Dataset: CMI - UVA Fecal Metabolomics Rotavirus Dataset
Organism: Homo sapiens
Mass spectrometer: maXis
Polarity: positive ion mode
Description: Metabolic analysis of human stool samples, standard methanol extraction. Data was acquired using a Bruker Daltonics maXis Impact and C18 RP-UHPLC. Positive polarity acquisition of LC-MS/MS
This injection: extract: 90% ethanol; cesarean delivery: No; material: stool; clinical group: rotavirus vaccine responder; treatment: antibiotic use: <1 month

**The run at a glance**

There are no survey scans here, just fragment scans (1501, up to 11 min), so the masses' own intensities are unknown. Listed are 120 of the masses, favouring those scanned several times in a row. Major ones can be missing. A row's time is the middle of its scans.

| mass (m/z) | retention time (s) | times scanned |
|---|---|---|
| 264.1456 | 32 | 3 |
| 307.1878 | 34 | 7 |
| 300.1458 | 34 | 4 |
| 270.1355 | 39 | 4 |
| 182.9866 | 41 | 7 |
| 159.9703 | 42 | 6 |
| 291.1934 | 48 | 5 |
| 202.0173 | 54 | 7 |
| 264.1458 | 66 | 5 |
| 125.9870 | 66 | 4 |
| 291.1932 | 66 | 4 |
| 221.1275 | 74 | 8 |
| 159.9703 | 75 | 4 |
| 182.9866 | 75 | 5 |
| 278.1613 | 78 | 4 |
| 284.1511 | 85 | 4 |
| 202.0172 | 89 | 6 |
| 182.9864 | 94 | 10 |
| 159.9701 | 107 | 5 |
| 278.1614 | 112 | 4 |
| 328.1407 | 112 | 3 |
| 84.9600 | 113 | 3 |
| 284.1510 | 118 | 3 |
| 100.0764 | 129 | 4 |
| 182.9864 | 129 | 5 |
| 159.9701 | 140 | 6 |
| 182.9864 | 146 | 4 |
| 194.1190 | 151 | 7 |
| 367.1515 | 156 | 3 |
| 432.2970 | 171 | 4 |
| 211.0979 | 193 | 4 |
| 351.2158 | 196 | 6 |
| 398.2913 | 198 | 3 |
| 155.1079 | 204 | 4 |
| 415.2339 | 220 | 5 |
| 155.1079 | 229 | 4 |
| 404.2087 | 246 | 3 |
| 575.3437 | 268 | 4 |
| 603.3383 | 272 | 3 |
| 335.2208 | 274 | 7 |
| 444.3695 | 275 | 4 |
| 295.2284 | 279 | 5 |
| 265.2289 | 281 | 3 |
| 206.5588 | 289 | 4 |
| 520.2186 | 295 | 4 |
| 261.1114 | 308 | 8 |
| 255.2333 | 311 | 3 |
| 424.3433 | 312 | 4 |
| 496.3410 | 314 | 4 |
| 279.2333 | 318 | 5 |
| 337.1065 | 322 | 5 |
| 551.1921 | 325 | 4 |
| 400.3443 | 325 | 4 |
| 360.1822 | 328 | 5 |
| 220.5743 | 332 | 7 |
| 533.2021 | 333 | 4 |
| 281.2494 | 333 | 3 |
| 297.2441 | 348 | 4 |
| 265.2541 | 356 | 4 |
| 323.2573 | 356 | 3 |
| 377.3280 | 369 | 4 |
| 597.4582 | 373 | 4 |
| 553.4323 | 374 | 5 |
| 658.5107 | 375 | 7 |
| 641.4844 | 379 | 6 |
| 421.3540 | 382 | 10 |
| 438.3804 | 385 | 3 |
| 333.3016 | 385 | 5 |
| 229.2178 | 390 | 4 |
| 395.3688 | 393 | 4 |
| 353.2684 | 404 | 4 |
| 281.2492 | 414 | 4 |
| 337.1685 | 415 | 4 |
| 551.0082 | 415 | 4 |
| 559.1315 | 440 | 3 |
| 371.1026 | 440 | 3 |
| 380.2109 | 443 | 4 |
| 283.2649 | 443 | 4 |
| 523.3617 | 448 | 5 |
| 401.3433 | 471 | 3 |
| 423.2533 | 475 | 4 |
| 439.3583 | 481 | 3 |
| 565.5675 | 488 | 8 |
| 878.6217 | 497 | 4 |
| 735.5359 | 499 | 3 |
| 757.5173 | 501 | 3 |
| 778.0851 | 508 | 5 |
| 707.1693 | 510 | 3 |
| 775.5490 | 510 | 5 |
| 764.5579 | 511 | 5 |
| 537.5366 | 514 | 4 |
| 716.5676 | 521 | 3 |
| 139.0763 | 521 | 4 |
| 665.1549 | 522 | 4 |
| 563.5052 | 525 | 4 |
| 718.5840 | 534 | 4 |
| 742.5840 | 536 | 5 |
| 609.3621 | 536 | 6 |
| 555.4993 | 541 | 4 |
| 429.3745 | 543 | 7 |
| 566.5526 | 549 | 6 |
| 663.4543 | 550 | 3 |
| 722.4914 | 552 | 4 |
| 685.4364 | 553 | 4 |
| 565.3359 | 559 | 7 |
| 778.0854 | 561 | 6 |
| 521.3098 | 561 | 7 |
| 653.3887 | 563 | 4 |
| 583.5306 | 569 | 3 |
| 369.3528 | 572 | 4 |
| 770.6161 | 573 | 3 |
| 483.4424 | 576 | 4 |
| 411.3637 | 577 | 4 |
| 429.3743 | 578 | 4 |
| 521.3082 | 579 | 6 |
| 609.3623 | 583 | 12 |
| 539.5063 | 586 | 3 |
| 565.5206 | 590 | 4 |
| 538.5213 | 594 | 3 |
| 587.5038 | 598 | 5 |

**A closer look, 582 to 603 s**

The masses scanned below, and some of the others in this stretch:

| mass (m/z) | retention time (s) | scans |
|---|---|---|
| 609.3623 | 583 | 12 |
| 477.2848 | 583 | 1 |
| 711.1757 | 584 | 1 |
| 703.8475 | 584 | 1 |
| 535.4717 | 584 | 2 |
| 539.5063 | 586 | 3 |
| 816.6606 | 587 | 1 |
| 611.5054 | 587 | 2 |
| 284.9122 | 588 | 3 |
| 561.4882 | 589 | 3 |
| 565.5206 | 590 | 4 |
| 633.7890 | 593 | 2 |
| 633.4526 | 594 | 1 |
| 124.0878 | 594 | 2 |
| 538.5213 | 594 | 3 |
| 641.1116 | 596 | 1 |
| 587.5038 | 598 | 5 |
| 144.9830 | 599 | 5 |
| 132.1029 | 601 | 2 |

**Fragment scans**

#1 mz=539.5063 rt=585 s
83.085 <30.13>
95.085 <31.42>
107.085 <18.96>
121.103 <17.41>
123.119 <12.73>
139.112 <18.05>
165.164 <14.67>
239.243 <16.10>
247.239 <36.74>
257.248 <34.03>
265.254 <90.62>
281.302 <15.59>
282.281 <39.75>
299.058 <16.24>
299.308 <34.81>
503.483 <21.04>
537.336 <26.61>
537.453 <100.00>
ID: The ion is C34H67O4+. Much of the strong signal is not assigned to this ion.

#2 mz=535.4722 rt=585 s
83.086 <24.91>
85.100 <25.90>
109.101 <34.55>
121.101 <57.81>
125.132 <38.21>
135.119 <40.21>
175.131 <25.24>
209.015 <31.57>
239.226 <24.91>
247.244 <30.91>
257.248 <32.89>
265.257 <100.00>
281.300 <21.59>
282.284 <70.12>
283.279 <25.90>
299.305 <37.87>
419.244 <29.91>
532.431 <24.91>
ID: Ion formula probably C34H63O4+. This scan alone may not settle the call. Much of the strong signal is not assigned to this ion.

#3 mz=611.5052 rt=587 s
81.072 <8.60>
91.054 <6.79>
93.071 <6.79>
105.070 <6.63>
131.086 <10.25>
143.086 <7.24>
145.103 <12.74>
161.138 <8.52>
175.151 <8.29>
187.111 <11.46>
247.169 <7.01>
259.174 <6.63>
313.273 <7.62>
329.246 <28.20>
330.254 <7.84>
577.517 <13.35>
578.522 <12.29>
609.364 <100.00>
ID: Ion formula probably C38H68NaO4+. This ion alone may not settle the call. Much of the strong signal is not assigned to this ion.

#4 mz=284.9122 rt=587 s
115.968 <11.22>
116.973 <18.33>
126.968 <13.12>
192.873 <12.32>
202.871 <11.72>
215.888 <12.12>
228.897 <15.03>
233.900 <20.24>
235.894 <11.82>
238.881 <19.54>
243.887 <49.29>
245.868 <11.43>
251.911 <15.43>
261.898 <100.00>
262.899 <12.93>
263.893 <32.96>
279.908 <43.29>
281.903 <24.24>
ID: Likely inorganic or metal-containing ion.

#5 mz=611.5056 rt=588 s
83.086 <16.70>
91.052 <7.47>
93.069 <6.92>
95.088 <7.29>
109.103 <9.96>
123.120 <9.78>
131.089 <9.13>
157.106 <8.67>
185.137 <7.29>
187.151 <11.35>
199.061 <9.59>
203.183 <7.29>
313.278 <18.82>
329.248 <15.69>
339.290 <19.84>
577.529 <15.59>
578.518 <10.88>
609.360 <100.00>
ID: Ion formula probably C40H67O4+. Much of the strong signal is not assigned to this ion.

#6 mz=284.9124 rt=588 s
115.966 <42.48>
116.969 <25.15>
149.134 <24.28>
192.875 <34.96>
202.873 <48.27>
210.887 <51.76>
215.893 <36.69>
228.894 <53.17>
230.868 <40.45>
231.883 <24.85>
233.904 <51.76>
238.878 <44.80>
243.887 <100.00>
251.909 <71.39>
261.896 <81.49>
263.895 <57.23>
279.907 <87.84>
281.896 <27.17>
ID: Likely inorganic or metal-containing ion.

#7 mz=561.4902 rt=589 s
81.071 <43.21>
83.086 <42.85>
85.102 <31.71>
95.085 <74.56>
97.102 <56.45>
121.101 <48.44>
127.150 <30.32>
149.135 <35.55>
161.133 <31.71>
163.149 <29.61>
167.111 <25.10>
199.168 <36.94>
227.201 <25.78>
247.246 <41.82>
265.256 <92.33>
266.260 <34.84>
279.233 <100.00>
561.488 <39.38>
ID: Ion formula probably C36H65O4+.

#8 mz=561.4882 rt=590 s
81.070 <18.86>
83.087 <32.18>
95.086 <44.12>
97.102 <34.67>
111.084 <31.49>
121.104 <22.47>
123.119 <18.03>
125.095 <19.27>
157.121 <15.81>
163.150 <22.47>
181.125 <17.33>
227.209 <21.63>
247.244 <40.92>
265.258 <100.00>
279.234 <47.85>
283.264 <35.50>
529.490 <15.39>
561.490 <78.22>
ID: The ion is C36H65O4+. This scan alone may not settle the call.

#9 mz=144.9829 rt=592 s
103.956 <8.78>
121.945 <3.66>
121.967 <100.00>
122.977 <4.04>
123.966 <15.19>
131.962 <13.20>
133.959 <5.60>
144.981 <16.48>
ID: Likely inorganic or metal-containing ion.

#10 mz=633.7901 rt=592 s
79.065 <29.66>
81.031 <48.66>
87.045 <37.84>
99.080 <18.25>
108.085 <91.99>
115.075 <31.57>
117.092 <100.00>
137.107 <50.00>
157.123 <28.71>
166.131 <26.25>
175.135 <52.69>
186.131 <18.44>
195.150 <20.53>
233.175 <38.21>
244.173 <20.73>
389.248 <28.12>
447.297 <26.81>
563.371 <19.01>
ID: By mass alone: 117.092 C6H13O2+, 87.045 C4H7O2+.

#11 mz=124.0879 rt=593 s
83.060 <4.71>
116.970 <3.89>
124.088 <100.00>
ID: Ion formula probably C6H10N3+. This scan alone may not settle the call.
Annotated peaks:
- 83.060 C4H7N2+
- 124.088 C6H10N3+ (precursor)

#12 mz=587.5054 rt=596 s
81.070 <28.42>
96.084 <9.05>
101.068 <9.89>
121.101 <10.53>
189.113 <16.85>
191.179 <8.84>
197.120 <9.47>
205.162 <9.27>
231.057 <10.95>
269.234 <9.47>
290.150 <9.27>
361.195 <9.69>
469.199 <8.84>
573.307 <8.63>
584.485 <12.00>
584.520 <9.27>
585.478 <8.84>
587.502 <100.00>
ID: By mass alone: 121.101 C9H13+, 81.070 C6H9+.

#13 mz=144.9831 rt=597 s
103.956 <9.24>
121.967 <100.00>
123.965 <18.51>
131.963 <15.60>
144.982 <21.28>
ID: Likely inorganic or metal-containing ion.

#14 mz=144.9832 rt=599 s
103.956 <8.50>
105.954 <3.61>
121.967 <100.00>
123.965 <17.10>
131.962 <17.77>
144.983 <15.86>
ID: Likely inorganic or metal-containing ion. This scan alone may not settle the call.

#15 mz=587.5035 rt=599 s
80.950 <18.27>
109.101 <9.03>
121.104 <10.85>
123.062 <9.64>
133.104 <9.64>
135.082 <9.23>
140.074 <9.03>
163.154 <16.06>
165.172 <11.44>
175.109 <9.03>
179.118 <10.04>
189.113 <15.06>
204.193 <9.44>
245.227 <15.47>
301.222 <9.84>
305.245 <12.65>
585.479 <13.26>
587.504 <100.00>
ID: Ion formula probably C38H67O4+. This scan alone may not settle the call.

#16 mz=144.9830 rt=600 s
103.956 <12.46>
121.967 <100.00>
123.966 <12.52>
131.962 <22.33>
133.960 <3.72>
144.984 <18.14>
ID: Likely inorganic or metal-containing ion. This scan alone may not settle the call.

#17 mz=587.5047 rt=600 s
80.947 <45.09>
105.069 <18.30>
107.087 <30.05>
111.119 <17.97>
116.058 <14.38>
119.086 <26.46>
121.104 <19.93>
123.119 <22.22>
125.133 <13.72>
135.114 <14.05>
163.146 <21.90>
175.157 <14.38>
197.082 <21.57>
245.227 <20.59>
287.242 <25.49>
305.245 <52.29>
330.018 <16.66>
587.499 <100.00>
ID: By mass alone: 135.114 C5H15N2O2+, 125.133 C9H17+, 119.086 C9H11+, 107.087 C8H11+.

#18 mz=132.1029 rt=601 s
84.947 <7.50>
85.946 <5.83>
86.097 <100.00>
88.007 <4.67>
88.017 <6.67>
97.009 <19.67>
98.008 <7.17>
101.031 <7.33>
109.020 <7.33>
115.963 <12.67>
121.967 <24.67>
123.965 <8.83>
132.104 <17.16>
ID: Tentatively Leucine, CC(C)CC(N)C(=O)O or a related isomer (C6H13NO2, [M+H]+). Class: Carboxylic acids and derivatives.
Annotated peaks:
- 86.097 C5H12N+
- 132.104 C6H14NO2+ (precursor)

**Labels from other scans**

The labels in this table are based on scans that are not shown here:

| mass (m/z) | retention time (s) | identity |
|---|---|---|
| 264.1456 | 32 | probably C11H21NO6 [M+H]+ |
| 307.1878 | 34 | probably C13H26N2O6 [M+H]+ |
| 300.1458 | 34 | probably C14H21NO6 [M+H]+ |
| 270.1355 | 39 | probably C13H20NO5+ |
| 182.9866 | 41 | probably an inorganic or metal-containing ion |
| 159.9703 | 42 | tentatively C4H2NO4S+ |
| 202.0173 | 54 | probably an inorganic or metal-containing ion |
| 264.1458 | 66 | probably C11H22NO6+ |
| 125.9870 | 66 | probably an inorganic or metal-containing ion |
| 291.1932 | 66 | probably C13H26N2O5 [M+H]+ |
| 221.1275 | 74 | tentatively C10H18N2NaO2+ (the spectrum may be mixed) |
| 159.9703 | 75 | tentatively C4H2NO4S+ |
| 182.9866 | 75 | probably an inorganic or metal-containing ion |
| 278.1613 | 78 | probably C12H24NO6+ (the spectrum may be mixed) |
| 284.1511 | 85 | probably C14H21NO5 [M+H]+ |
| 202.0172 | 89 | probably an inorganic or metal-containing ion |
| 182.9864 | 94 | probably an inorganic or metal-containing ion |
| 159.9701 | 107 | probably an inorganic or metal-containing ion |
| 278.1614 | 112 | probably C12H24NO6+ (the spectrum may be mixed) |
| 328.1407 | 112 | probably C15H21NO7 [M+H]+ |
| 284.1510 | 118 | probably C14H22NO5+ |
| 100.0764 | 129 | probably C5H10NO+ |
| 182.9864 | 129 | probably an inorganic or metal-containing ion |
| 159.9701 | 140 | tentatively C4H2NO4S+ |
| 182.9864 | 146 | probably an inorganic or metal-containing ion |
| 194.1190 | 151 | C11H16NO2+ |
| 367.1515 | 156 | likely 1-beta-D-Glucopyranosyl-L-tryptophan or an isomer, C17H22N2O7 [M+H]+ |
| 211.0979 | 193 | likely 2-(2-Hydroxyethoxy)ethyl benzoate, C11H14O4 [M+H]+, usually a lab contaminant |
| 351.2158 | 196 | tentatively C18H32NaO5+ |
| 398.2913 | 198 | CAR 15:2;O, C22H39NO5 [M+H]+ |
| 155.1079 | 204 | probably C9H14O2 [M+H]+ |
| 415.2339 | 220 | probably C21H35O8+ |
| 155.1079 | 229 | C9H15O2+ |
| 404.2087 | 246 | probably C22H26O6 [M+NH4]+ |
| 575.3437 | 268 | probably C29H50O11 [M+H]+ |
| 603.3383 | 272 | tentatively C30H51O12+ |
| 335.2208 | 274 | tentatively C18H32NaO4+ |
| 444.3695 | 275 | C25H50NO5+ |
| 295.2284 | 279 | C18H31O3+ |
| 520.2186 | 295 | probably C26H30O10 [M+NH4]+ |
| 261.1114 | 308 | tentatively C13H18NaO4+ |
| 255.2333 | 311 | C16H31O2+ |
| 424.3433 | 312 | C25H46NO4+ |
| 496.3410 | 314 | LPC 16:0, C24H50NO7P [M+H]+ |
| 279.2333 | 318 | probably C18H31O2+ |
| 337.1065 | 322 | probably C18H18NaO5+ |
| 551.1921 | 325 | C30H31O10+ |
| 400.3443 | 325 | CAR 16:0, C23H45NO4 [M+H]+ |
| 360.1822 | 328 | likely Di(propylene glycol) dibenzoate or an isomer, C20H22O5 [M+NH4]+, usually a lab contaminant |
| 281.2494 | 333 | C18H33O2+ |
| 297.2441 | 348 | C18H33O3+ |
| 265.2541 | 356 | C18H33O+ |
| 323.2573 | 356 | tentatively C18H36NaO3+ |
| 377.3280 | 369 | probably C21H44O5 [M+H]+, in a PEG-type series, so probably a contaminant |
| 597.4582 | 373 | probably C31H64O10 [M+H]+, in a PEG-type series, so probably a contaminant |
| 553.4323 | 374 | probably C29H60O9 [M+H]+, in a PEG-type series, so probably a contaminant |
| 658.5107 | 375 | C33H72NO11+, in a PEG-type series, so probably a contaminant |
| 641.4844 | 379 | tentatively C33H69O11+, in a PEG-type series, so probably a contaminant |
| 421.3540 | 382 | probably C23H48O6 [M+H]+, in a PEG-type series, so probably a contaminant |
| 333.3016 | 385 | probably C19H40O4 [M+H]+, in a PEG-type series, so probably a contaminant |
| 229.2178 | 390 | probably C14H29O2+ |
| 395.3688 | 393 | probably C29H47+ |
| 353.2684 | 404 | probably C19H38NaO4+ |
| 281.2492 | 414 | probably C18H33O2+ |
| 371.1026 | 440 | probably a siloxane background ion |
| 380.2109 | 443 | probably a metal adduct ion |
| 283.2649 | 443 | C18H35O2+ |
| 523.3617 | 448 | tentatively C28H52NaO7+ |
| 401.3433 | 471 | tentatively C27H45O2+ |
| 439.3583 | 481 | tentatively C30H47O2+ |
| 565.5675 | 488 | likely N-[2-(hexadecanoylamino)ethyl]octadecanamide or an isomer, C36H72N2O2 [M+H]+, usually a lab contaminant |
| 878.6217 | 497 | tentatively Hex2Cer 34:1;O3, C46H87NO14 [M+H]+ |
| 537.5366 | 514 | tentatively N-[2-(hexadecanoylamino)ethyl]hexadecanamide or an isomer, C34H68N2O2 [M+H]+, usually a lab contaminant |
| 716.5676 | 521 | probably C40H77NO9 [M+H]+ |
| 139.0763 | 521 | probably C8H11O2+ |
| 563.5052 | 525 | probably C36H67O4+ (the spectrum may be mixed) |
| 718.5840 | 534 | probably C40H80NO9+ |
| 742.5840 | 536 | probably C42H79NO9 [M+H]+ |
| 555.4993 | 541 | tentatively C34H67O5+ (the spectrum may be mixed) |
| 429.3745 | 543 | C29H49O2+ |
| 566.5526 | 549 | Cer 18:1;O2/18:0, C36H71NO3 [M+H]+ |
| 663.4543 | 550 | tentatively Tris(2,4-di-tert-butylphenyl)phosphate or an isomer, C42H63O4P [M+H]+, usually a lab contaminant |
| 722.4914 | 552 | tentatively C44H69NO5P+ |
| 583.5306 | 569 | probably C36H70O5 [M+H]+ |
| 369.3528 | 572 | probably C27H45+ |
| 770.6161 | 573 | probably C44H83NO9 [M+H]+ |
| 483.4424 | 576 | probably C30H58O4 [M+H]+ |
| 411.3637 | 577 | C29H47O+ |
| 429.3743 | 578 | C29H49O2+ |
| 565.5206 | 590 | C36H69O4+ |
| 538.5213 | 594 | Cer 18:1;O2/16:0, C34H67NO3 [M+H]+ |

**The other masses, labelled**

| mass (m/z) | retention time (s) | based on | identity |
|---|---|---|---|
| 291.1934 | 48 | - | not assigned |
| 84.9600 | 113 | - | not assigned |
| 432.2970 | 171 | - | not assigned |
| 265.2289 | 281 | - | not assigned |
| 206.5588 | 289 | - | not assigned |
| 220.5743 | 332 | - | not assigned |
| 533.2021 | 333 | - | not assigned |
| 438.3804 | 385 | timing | probably [M+NH4]+ of the molecule that gives 421.3540 (C23H48O6), in a PEG-type series, so probably a contaminant |
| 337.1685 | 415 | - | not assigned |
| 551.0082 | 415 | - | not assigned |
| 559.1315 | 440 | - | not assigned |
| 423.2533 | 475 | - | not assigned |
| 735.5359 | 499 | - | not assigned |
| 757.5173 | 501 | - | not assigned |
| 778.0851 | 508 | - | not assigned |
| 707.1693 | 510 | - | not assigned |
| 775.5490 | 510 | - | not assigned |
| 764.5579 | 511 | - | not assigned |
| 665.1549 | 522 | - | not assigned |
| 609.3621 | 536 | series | probably a PEG-type polymer or detergent, one of a series 44.026 Da apart in neutral mass |
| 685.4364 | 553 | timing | probably [M+Na]+ of the molecule that gives 663.4543 (tentatively Tris(2,4-di-tert-butylphenyl)phosphate or an isomer), usually a lab contaminant |
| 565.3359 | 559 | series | probably a PEG-type polymer or detergent, one of a series 44.026 Da apart in neutral mass |
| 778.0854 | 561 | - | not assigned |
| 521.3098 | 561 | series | probably a PEG-type polymer or detergent, one of a series 44.026 Da apart in neutral mass |
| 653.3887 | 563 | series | probably a PEG-type polymer or detergent, one of a series 44.026 Da apart in neutral mass |
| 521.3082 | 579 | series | probably a PEG-type polymer or detergent, one of a series 44.026 Da apart in neutral mass |
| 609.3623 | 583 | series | probably a PEG-type polymer or detergent, one of a series 44.026 Da apart in neutral mass |
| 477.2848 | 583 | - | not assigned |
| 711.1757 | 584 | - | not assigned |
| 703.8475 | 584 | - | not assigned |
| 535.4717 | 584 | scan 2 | tentatively C34H63O4+ (the spectrum may be mixed) |
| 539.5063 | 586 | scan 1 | probably C34H67O4+ (the spectrum may be mixed) |
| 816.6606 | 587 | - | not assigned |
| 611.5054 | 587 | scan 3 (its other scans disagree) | tentatively C38H68NaO4+ (the spectrum may be mixed) |
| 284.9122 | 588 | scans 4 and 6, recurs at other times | probably an inorganic or metal-containing ion (perhaps background, or a peak's tail) |
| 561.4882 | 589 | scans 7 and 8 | tentatively C36H65O4+ |
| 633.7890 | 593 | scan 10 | not assigned |
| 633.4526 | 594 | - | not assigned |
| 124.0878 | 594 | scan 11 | tentatively C6H10N3+ |
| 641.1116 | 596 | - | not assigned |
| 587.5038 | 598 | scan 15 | tentatively C38H67O4+ |
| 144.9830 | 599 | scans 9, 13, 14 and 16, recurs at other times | probably an inorganic or metal-containing ion (perhaps background, or a peak's tail) |
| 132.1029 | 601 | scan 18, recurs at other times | tentatively Leucine or an isomer, C6H13NO2 [M+H]+ (perhaps background, or a peak's tail) |

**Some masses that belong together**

- At 382 s, 2 masses probably come from one molecule, C23H48O6, in a PEG-type series, so probably a contaminant: 421.3540 [M+H]+ and 438.3804 [M+NH4]+.
- At 550 s, 2 masses probably come from one molecule, tentatively Tris(2,4-di-tert-butylphenyl)phosphate or an isomer (C42H63O4P), usually a lab contaminant: 663.4543 [M+H]+ and 685.4364 [M+Na]+.